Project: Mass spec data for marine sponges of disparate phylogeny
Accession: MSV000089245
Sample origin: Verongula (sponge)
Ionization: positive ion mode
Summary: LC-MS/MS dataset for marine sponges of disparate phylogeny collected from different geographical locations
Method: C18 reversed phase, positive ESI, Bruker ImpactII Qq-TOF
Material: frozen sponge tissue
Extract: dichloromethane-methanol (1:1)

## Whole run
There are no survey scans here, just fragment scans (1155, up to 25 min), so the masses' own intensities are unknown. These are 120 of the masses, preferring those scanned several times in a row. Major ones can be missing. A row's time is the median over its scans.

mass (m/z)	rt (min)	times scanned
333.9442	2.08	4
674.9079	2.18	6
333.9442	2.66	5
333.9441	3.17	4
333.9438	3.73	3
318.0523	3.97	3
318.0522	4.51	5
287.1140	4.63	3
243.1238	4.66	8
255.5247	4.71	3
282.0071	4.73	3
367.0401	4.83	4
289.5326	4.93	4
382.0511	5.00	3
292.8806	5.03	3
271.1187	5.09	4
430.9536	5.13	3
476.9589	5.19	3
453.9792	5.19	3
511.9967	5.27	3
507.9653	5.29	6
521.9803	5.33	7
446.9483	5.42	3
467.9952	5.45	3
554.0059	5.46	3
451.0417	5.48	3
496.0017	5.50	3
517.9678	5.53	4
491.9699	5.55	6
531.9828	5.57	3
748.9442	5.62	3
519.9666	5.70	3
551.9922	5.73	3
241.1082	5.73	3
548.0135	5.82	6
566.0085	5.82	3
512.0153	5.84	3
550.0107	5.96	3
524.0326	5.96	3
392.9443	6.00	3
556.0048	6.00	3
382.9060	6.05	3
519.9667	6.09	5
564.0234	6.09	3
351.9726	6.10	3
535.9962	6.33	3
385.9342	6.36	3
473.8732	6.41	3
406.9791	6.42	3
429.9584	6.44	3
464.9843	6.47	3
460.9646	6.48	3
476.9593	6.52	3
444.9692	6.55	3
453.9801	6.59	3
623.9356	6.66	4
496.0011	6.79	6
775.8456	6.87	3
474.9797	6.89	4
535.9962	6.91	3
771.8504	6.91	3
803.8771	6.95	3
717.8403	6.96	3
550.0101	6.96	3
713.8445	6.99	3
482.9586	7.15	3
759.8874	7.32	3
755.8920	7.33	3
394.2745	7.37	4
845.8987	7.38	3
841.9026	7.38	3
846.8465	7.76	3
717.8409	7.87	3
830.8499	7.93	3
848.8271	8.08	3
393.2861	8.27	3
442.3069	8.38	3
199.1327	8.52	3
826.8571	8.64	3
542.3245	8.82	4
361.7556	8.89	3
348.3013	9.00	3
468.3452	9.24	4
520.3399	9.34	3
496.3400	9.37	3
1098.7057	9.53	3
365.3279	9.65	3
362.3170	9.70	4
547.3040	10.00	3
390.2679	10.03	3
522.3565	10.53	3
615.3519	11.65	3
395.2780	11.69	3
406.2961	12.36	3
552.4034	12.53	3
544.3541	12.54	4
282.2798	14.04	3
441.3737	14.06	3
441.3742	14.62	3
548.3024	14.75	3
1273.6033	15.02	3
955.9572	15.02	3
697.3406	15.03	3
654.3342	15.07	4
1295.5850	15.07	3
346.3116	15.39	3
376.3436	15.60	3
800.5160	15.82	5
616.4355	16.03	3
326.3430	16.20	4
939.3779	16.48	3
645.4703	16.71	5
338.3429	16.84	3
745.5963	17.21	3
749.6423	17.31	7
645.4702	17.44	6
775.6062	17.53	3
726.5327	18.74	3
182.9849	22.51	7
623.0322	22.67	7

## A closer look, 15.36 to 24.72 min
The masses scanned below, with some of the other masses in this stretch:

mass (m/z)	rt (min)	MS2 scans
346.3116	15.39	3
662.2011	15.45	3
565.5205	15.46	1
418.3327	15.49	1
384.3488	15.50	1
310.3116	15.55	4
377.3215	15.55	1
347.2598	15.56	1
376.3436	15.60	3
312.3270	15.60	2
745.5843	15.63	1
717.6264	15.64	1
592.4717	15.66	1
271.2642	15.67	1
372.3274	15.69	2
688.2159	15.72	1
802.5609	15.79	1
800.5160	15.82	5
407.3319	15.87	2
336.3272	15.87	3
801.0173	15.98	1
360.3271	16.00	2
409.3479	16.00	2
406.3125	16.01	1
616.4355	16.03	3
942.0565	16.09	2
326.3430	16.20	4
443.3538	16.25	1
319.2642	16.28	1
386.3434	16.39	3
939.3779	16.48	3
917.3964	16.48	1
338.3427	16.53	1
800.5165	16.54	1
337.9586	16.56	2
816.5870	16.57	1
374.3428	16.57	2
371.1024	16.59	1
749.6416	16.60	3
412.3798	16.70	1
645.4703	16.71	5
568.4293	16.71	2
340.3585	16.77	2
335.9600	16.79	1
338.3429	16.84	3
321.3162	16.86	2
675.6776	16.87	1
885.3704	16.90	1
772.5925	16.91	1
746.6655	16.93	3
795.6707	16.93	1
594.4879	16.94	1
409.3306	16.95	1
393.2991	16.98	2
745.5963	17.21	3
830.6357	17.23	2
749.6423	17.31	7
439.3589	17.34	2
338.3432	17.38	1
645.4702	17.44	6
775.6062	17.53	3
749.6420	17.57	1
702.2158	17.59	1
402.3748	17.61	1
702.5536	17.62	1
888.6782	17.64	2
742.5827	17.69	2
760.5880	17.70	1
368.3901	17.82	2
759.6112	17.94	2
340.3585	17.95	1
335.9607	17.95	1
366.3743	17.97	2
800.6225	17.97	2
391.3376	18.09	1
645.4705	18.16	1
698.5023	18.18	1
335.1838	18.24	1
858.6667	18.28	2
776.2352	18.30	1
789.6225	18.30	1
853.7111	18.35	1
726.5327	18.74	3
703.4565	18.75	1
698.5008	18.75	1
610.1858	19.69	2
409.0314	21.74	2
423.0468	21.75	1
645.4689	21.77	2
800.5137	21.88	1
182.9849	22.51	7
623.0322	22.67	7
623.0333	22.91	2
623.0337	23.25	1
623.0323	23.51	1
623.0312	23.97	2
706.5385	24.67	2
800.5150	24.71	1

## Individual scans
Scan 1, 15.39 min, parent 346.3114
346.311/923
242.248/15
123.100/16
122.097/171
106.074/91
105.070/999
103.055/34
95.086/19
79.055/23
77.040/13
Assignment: Likely formula C23H39NO ([M+H]+, ion C23H40NO+). Estimated probability 1.00. Class: Fatty Acyls.
Chance of each structure for C23H39NO [M+H]+: N-(2-phenylethyl)pentadecanamide, CCCCCCCCCCCCCCC(=O)NCCc1ccccc1, p=0.05 | something else, p=0.95
Annotated peaks: 346.311: precursor | 122.097: C8H12N+ | 105.070: C8H9+

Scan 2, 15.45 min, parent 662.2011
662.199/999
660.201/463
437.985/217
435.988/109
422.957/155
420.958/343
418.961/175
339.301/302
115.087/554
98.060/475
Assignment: Low-mass fragments fit 115.087 C5H11N2O+, 98.060 C5H8NO+.

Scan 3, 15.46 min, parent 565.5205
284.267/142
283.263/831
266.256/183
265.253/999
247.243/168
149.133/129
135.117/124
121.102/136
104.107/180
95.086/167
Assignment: Composition C36H69O4+; not identified further. Estimated probability 1.00. Class: Fatty Acyls.
Annotated peaks: 283.263: C18H35O2+ | 265.253: C18H33O+ | 247.243: C18H31+ | 149.133: C11H17+ | 135.117: C10H15+ | 121.102: C9H13+ | 95.086: C7H11+

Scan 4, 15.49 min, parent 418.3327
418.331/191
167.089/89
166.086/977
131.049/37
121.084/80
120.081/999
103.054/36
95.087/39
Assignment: Neutral formula C26H43NO3 ([M+H]+); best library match Phe-C17:0, SMILES c1cccc(CC(NC(=O)CCCCCCCCCCCCCCCC)C(=O)O)c1. Branching and double-bond position are not determined by this spectrum.
Annotated peaks: 418.331: precursor | 166.086: C9H12NO2+ | 131.049: C9H7O+ | 120.081: C8H10N+ | 103.054: C8H7+ | 95.087: C7H11+

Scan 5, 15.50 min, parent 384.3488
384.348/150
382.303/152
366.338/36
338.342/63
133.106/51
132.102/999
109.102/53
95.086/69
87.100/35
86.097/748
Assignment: Likely formula C23H45NO3 ([M+H]+, ion C23H46NO3+). Estimated probability 0.99. Class: Carboxylic acids and derivatives.
Annotated peaks: 384.348: precursor | 338.342: C22H44NO+ (loss of CH2O2) | 132.102: C6H14NO2+ | 109.102: C8H13+ | 95.086: C7H11+ | 86.097: C5H12N+

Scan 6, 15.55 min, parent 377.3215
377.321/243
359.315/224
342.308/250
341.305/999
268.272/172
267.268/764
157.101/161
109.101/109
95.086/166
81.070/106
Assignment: Composition C28H41+; not identified further. This scan alone may not settle the call.

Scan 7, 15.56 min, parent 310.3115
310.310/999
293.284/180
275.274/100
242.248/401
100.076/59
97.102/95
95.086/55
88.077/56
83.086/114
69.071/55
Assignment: A weak lead: FA 20:1 amide, C20H39NO, [M+H]+. Estimated probability 0.53.
Annotated peaks: 310.310: precursor | 293.284: C20H37O+ (loss of NH3) | 275.274: C20H35+ (loss of H2O + NH3) | 242.248: C15H32NO+ (loss of C5H8) | 100.076: C5H10NO+ | 97.102: C7H13+ | 95.086: C7H11+ | 88.077: C4H10NO+ | 83.086: C6H11+ | 69.071: C5H9+

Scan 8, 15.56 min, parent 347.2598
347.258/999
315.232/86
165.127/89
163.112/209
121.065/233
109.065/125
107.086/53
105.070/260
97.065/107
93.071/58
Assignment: Composition C22H35O3+; not identified further. Estimated probability 0.98.
Chance of each structure for C22H34O3 [M+H]+: COC1(OC)CCC2=C(CC(C)C3C2C(C)CC2(C)C(=O)CCC32)C1, p=0.15 | COC1(OC)CCC2=C(CC(C)C3C2CCC2(C)C(=O)C(C)CC32)C1, p=0.07 | something else, p=0.78
Annotated peaks: 347.258: precursor | 315.232: C21H31O2+ (loss of CH4O) | 163.112: C11H15O+ | 121.065: C8H9O+ | 109.065: C7H9O+ | 107.086: C8H11+ | 105.070: C8H9+ | 97.065: C6H9O+ | 93.071: C7H9+

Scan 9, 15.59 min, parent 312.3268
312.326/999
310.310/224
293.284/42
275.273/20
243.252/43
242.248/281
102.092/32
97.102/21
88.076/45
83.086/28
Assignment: Likely formula C20H41NO ([M+H]+, ion C20H42NO+). Estimated probability 0.96. Class: Fatty Acyls.
Chance of each structure for C20H41NO [M+H]+: amylamine-C15:0, CCCCCCCCCCCCCCC(=O)NCCCCC, p=0.15 | CCCCCCCCCCCCCCC(=O)NCC(C)CC (in silico), p=0.05 | something else, p=0.80
Annotated peaks: 312.326: precursor | 242.248: C15H32NO+ (loss of C5H10) | 102.092: C5H12NO+ | 97.102: C7H13+ | 88.076: C4H10NO+ | 83.086: C6H11+

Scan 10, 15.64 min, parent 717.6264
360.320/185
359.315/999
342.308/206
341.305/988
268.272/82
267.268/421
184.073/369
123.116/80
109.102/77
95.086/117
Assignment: Possibly a dimer of the ion at 359.315. Ranked ion formulas (unconfirmed): C42H85O8+ 0.88. Top candidate: [M+H]+ of C42H84O8. If C42H85O8+: fragment formulas: 359.315 C21H43O4+, 341.305 C21H41O3+, 267.268 C18H35O+, 123.116 C9H15+, 109.102 C8H13+, 95.086 C7H11+.

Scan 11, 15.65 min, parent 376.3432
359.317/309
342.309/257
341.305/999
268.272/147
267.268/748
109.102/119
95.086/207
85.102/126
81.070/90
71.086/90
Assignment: Likely formula C21H42O4 ([M+NH4]+, ion C21H46NO4+). Estimated probability 0.97. Class: Glycerolipids.
Annotated peaks: 359.317: C21H43O4+ (loss of NH3) | 341.305: C21H41O3+ (loss of H2O + NH3) | 267.268: C18H35O+ | 109.102: C8H13+ | 95.086: C7H11+ | 85.102: C6H13+ | 81.070: C6H9+ | 71.086: C5H11+

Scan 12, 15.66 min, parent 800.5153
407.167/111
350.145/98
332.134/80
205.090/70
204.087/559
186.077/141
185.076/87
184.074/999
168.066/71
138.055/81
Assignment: Not annotated.

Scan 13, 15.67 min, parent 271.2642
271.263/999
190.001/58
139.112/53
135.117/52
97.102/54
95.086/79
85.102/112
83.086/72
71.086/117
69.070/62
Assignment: Likely formula C17H34O2 ([M+H]+, ion C17H35O2+). Estimated probability 0.99. Class: Fatty Acyls.
Chance of each structure for C17H34O2 [M+H]+: FA 17:0, CCCCCCCCCCCCCCCCC(=O)O, p=0.24 | 9,13-dimethylpentadecanoic acid, CCC(C)CCCC(C)CCCCCCCC(=O)O, p=0.04 | something else, p=0.72
Annotated peaks: 271.263: precursor | 139.112: C9H15O+ | 135.117: C10H15+ | 97.102: C7H13+ | 95.086: C7H11+ | 85.102: C6H13+ | 83.086: C6H11+ | 71.086: C5H11+ | 69.070: C5H9+

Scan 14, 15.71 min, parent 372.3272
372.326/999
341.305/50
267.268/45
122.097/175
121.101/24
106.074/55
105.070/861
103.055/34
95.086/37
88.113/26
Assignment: Likely formula C25H41NO ([M+H]+, ion C25H42NO+). Estimated probability 0.96. Class: Benzene and substituted derivatives.
Annotated peaks: 372.326: precursor | 267.268: C18H35O+ | 122.097: C8H12N+ | 105.070: C8H9+ | 95.086: C7H11+

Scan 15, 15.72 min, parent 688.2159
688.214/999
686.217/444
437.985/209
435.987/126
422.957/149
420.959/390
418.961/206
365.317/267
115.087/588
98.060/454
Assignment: Low-mass fragments fit 115.087 C5H11N2O+, 98.060 C5H8NO+.

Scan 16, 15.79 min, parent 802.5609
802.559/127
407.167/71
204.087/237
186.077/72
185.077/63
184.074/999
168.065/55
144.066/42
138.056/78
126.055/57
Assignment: Tentative composition C43H81NO10P+.
Annotated peaks: 802.559: precursor | 204.087: C8H14NO5+ | 184.074: C5H15NO4P+ | 168.065: C8H10NO3+ | 144.066: C6H10NO3+ | 138.056: C7H8NO2+ | 126.055: C6H8NO2+

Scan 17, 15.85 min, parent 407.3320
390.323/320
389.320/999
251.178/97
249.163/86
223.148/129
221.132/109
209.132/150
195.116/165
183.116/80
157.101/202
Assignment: Tentative composition C29H43O+. Estimated probability 0.78. Class: Steroids and steroid derivatives.
Annotated peaks: 389.320: C29H41+ (loss of H2O) | 249.163: C19H21+ | 223.148: C17H19+ | 221.132: C17H17+ | 209.132: C16H17+ | 195.116: C15H15+ | 183.116: C14H15+ | 157.101: C12H13+

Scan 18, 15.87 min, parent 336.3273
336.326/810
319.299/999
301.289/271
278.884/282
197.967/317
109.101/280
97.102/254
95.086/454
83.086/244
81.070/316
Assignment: A weak lead: FA 22:2 amide, C22H41NO, [M+H]+. Estimated probability 0.76.
Annotated peaks: 336.326: precursor | 319.299: C22H39O+ (loss of NH3) | 301.289: C22H37+ (loss of H2O + NH3) | 109.101: C8H13+ | 97.102: C7H13+ | 95.086: C7H11+ | 83.086: C6H11+ | 81.070: C6H9+

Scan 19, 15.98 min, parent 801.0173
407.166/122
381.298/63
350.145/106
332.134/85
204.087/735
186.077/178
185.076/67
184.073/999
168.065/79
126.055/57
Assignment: No confident match or formula.

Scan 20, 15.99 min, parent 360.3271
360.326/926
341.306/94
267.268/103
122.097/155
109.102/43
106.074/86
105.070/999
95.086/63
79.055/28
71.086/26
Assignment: [M+H]+ of C24H41NO; probably C16 0 N-Acyl 2-phenylethylamine, CCCCCCCCCCCCCCCC(=O)NCCc1ccccc1 or a near isomer. Estimated probability 0.77. Class: Fatty Acyls.
Annotated peaks: 360.326: precursor | 267.268: C18H35O+ (loss of C6H7N) | 122.097: C8H12N+ | 109.102: C8H13+ | 105.070: C8H9+ | 95.086: C7H11+

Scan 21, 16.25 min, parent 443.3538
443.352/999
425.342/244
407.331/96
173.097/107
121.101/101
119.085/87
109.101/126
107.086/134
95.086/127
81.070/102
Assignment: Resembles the [M+H-H2O]+ spectrum of ChenoDeoxyCholic acid (CC(CCC(=O)O)C1CCC2C3C(O)CC4CC(O)CCC4(C)C3CCC12C, m/z 375.2894); the precursor differs by +C5H8. (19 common, 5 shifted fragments) That gives C29H47O3+. The scaffold is a hypothesis.
Annotated peaks: 443.352: precursor | 425.342: C29H45O2+ (loss of H2O) | 407.331: C29H43O+ (loss of 2 H2O) | 121.101: C9H13+ | 119.085: C9H11+ | 109.101: C8H13+ | 107.086: C8H11+ | 95.086: C7H11+ | 81.070: C6H9+

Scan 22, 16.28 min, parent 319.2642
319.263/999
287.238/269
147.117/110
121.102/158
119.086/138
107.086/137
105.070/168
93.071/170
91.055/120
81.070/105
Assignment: Composition C21H35O2+; not identified further. Estimated probability 1.00.
Annotated peaks: 319.263: precursor | 287.238: C20H31O+ (loss of CH4O) | 147.117: C11H15+ | 121.102: C9H13+ | 119.086: C9H11+ | 107.086: C8H11+ | 105.070: C8H9+ | 93.071: C7H9+ | 91.055: C7H7+ | 81.070: C6H9+

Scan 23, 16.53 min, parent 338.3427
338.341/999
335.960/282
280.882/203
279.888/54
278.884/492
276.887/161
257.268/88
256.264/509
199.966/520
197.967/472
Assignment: Composition C22H44NO+; not identified further.

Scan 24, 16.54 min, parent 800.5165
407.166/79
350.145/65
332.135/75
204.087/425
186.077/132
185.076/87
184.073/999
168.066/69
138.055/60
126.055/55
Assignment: Low-mass fragments fit 168.066 C8H10NO3+.

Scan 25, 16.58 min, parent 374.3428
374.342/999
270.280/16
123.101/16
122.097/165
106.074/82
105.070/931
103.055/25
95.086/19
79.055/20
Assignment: Likely formula C25H43NO ([M+H]+, ion C25H44NO+). Estimated probability 1.00. Class: Fatty Acyls.
Annotated peaks: 374.342: precursor | 122.097: C8H12N+ | 105.070: C8H9+

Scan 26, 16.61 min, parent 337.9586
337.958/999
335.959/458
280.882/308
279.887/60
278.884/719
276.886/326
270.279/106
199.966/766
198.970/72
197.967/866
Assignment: Likely inorganic or metal-containing ion. Estimated probability 0.80.

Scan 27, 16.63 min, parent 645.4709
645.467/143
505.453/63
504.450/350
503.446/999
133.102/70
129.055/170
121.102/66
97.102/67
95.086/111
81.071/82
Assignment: Tentative composition C37H66NaO7+. Estimated probability 0.52.
Annotated peaks: 645.467: precursor | 133.102: C10H13+ | 129.055: C6H9O3+ | 121.102: C9H13+ | 97.102: C7H13+ | 95.086: C7H11+ | 81.071: C6H9+

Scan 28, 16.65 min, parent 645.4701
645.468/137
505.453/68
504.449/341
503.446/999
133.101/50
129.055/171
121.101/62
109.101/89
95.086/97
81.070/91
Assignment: Tentative composition C37H66NaO7+. Estimated probability 0.52.
Annotated peaks: 645.468: precursor | 133.101: C10H13+ | 129.055: C6H9O3+ | 121.101: C9H13+ | 109.101: C8H13+ | 95.086: C7H11+ | 81.070: C6H9+

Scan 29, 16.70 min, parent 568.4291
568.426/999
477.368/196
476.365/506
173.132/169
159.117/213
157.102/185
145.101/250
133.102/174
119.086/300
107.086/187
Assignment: Low-mass fragments fit 173.132 C13H17+, 159.117 C12H15+, 157.102 C12H13+, 145.101 C11H13+, 133.102 C10H13+, 119.086 C9H11+, 107.086 C8H11+.

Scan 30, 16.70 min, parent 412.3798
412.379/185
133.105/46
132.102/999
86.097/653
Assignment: Composition C25H50NO3+; not identified further. Estimated probability 0.99. Class: Carboxylic acids and derivatives.
Annotated peaks: 412.379: precursor | 132.102: C6H14NO2+ | 86.097: C5H12N+

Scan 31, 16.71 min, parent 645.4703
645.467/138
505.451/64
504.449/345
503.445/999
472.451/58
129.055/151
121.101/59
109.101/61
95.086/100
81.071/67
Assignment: Tentative composition C37H66NaO7+. Estimated probability 0.52.
Annotated peaks: 645.467: precursor | 129.055: C6H9O3+ | 121.101: C9H13+ | 109.101: C8H13+ | 95.086: C7H11+ | 81.071: C6H9+

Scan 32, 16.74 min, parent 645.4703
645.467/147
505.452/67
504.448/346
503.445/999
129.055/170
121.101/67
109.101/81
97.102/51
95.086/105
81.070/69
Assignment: Tentative composition C37H66NaO7+. Estimated probability 0.52.
Annotated peaks: 645.467: precursor | 129.055: C6H9O3+ | 121.101: C9H13+ | 109.101: C8H13+ | 97.102: C7H13+ | 95.086: C7H11+ | 81.070: C6H9+

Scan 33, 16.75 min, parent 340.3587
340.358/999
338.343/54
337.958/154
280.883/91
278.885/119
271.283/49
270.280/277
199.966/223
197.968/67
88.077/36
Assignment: Likely formula C22H45NO ([M+H]+, ion C22H46NO+).

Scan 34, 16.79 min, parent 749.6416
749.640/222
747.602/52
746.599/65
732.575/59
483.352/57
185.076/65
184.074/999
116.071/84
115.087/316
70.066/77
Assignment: Low-mass fragments fit 116.071 C5H10NO2+, 115.087 C5H11N2O+, 70.066 C4H8N+.

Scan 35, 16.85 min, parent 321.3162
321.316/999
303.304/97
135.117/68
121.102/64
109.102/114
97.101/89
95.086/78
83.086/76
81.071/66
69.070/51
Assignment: Composition C22H41O+; not identified further. Estimated probability 0.99.
Annotated peaks: 321.316: precursor | 303.304: C22H39+ (loss of H2O) | 135.117: C10H15+ | 121.102: C9H13+ | 109.102: C8H13+ | 97.101: C7H13+ | 95.086: C7H11+ | 83.086: C6H11+ | 81.071: C6H9+ | 69.070: C5H9+

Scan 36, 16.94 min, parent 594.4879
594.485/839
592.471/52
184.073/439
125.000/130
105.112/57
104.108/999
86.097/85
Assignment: Likely formula C32H68NO6P ([M+H]+, ion C32H69NO6P+). Estimated probability 0.99. Class: Glycerophospholipids.
Annotated peaks: 594.485: precursor | 184.073: C5H15NO4P+ | 125.000: C2H6O4P+ | 104.108: C5H14NO+ | 86.097: C5H12N+

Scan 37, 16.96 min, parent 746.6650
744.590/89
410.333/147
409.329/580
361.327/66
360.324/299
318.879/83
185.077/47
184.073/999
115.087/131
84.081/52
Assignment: Low-mass fragments fit 115.087 C5H11N2O+, 84.081 C5H10N+.

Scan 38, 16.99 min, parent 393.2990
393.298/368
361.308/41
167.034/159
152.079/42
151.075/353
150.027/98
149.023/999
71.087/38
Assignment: Likely formula C22H42O4 ([M+Na]+, ion C22H42NaO4+).

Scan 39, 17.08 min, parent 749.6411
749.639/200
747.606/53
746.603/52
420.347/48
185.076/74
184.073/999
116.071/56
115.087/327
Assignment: Low-mass fragments fit 116.071 C5H10NO2+, 115.087 C5H11N2O+.

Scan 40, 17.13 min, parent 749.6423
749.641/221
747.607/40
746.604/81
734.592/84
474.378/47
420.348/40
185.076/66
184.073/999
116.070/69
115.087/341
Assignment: Low-mass fragments fit 116.070 C5H10NO2+, 115.087 C5H11N2O+.

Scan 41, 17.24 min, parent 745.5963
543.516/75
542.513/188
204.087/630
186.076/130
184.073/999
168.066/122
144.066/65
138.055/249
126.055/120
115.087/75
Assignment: Low-mass fragments fit 144.066 C6H10NO3+, 126.055 C6H8NO2+, 115.087 C5H11N2O+.

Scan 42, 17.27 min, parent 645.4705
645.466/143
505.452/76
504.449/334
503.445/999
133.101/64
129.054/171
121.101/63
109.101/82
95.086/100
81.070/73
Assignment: Tentative composition C37H66NaO7+. Estimated probability 0.52.
Annotated peaks: 645.466: precursor | 133.101: C10H13+ | 129.054: C6H9O3+ | 121.101: C9H13+ | 109.101: C8H13+ | 95.086: C7H11+ | 81.070: C6H9+

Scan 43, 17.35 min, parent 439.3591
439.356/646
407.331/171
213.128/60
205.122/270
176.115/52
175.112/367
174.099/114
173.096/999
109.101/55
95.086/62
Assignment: Composition C30H47O2+; not identified further. Estimated probability 0.98. Class: Steroids and steroid derivatives.
Chance of each structure for C30H46O2 [M+H]+: COC1CCC2(C)C(=CC(=O)C3=C2CCC2(C)C3CCC2C(C)CCC(C)C2CC2C)C1 (in silico), p=0.08 | CCC(C=CC(C)C1CCC2C3=C(CCC21C)C1(C)CCC(OC)CC1=CC3=O)C(C)C (in silico), p=0.03 | something else, p=0.89
Annotated peaks: 439.356: precursor | 407.331: C29H43O+ (loss of CH4O) | 213.128: C15H17O+ | 205.122: C13H17O2+ | 175.112: C12H15O+ | 173.096: C12H13O+ | 109.101: C8H13+ | 95.086: C7H11+

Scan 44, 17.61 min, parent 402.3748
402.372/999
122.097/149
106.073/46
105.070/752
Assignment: Composition C27H48NO+; not identified further. Estimated probability 0.91. Class: Fatty Acyls.
Annotated peaks: 402.372: precursor | 122.097: C8H12N+ | 105.070: C8H9+

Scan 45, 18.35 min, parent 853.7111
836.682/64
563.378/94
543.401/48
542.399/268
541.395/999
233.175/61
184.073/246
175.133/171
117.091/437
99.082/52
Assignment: Low-mass fragments fit 117.091 C6H13O2+, 99.082 C6H11O+.

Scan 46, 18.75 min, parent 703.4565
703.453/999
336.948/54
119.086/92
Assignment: Tentative composition C42H64NaO7+. This ion alone may not settle the call. Estimated probability 0.71.
Annotated peaks: 703.453: precursor | 119.086: C9H11+

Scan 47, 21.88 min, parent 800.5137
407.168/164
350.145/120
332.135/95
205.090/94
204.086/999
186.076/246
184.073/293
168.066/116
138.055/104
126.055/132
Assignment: Low-mass fragments fit 138.055 C7H8NO2+.

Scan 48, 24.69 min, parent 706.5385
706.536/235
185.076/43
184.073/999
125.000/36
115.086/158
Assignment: Lipid PC 30:0 (C38H76NO8P, [M+H]+); chains and positions are not fixed. Estimated probability 0.97.
Annotated peaks: 706.536: precursor | 184.073: C5H15NO4P+

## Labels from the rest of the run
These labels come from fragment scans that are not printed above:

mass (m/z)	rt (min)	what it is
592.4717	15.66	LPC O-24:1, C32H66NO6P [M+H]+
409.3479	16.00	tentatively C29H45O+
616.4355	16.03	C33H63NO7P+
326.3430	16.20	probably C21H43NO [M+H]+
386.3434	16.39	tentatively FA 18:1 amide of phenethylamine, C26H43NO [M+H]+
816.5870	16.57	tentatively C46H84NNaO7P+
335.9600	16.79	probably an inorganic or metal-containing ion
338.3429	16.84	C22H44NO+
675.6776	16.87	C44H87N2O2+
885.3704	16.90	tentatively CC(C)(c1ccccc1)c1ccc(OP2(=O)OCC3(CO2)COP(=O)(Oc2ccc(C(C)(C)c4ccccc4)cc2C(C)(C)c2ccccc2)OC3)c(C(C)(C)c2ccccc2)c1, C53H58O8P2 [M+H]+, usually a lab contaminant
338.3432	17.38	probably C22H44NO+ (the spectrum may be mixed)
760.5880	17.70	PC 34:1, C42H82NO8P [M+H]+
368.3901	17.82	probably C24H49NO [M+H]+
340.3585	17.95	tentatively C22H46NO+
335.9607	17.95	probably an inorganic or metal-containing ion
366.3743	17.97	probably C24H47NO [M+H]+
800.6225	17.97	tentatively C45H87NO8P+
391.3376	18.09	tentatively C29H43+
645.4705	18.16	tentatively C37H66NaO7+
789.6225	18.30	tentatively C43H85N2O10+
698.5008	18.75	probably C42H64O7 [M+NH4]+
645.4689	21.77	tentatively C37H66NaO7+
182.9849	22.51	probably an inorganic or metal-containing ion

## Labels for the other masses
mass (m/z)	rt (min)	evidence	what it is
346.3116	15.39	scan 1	probably C23H39NO [M+H]+
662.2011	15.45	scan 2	no label
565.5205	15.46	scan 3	C36H69O4+
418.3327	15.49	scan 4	putatively Phe-C17:0 or an isomer, C26H43NO3 [M+H]+
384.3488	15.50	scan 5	probably C23H45NO3 [M+H]+
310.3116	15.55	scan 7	tentatively FA 20:1 amide, C20H39NO [M+H]+
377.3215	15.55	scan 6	probably C28H41+
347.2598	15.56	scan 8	C22H35O3+
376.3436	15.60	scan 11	probably C21H42O4 [M+NH4]+
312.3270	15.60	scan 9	probably C20H41NO [M+H]+
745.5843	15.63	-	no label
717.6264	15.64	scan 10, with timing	probably [2M+H]+ of the molecule that gives 376.3436 (C21H42O4)
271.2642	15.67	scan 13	probably C17H34O2 [M+H]+
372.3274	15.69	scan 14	probably C25H41NO [M+H]+
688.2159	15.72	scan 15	no label
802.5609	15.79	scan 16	tentatively C43H81NO10P+
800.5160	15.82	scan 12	no label
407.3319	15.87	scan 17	tentatively C29H43O+
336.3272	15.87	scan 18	tentatively FA 22:2 amide, C22H41NO [M+H]+, usually a lab contaminant
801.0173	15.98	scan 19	no label
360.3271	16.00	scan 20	likely C16 0 N-Acyl 2-phenylethylamine or an isomer, C24H41NO [M+H]+
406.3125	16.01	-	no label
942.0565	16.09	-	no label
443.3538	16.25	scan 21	C29H47O3+
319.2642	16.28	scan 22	C21H35O2+
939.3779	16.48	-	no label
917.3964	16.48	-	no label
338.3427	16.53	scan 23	probably C22H44NO+
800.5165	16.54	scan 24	no label
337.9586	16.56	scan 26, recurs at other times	probably an inorganic or metal-containing ion (perhaps background, or a peak's tail)
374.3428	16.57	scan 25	probably C25H43NO [M+H]+
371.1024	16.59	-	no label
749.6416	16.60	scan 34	no label
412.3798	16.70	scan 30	C25H50NO3+
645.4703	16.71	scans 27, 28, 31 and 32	tentatively C37H66NaO7+
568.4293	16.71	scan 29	no label
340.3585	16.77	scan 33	probably C22H45NO [M+H]+
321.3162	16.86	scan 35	C22H41O+
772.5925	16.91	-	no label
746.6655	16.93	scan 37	no label
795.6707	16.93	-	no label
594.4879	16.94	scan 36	probably C32H68NO6P [M+H]+
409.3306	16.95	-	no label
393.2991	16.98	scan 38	probably C22H42O4 [M+Na]+
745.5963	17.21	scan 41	no label
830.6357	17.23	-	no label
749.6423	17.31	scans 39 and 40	no label
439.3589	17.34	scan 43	C30H47O2+
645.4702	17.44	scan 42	tentatively C37H66NaO7+
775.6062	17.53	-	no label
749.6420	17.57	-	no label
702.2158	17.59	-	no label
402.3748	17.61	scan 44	C27H48NO+
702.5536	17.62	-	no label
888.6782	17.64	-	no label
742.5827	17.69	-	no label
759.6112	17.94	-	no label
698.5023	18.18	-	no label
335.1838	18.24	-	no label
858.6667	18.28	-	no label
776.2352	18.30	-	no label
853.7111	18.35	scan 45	no label
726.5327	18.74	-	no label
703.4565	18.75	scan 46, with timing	probably [M+Na]+ of the molecule that gives 698.5008 (C42H64O7)
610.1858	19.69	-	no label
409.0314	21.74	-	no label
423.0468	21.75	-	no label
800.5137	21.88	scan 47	no label
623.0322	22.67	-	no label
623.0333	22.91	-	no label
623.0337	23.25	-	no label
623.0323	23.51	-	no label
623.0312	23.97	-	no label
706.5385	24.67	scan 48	PC 30:0, C38H76NO8P [M+H]+
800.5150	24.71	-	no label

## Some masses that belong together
- At 15.60 min, 2 masses probably come from one molecule, C21H42O4: 376.3436 [M+NH4]+ and 717.6264 [2M+H]+.
- At 18.75 min, 2 masses probably come from one molecule, C42H64O7: 698.5008 [M+NH4]+ and 703.4565 [M+Na]+.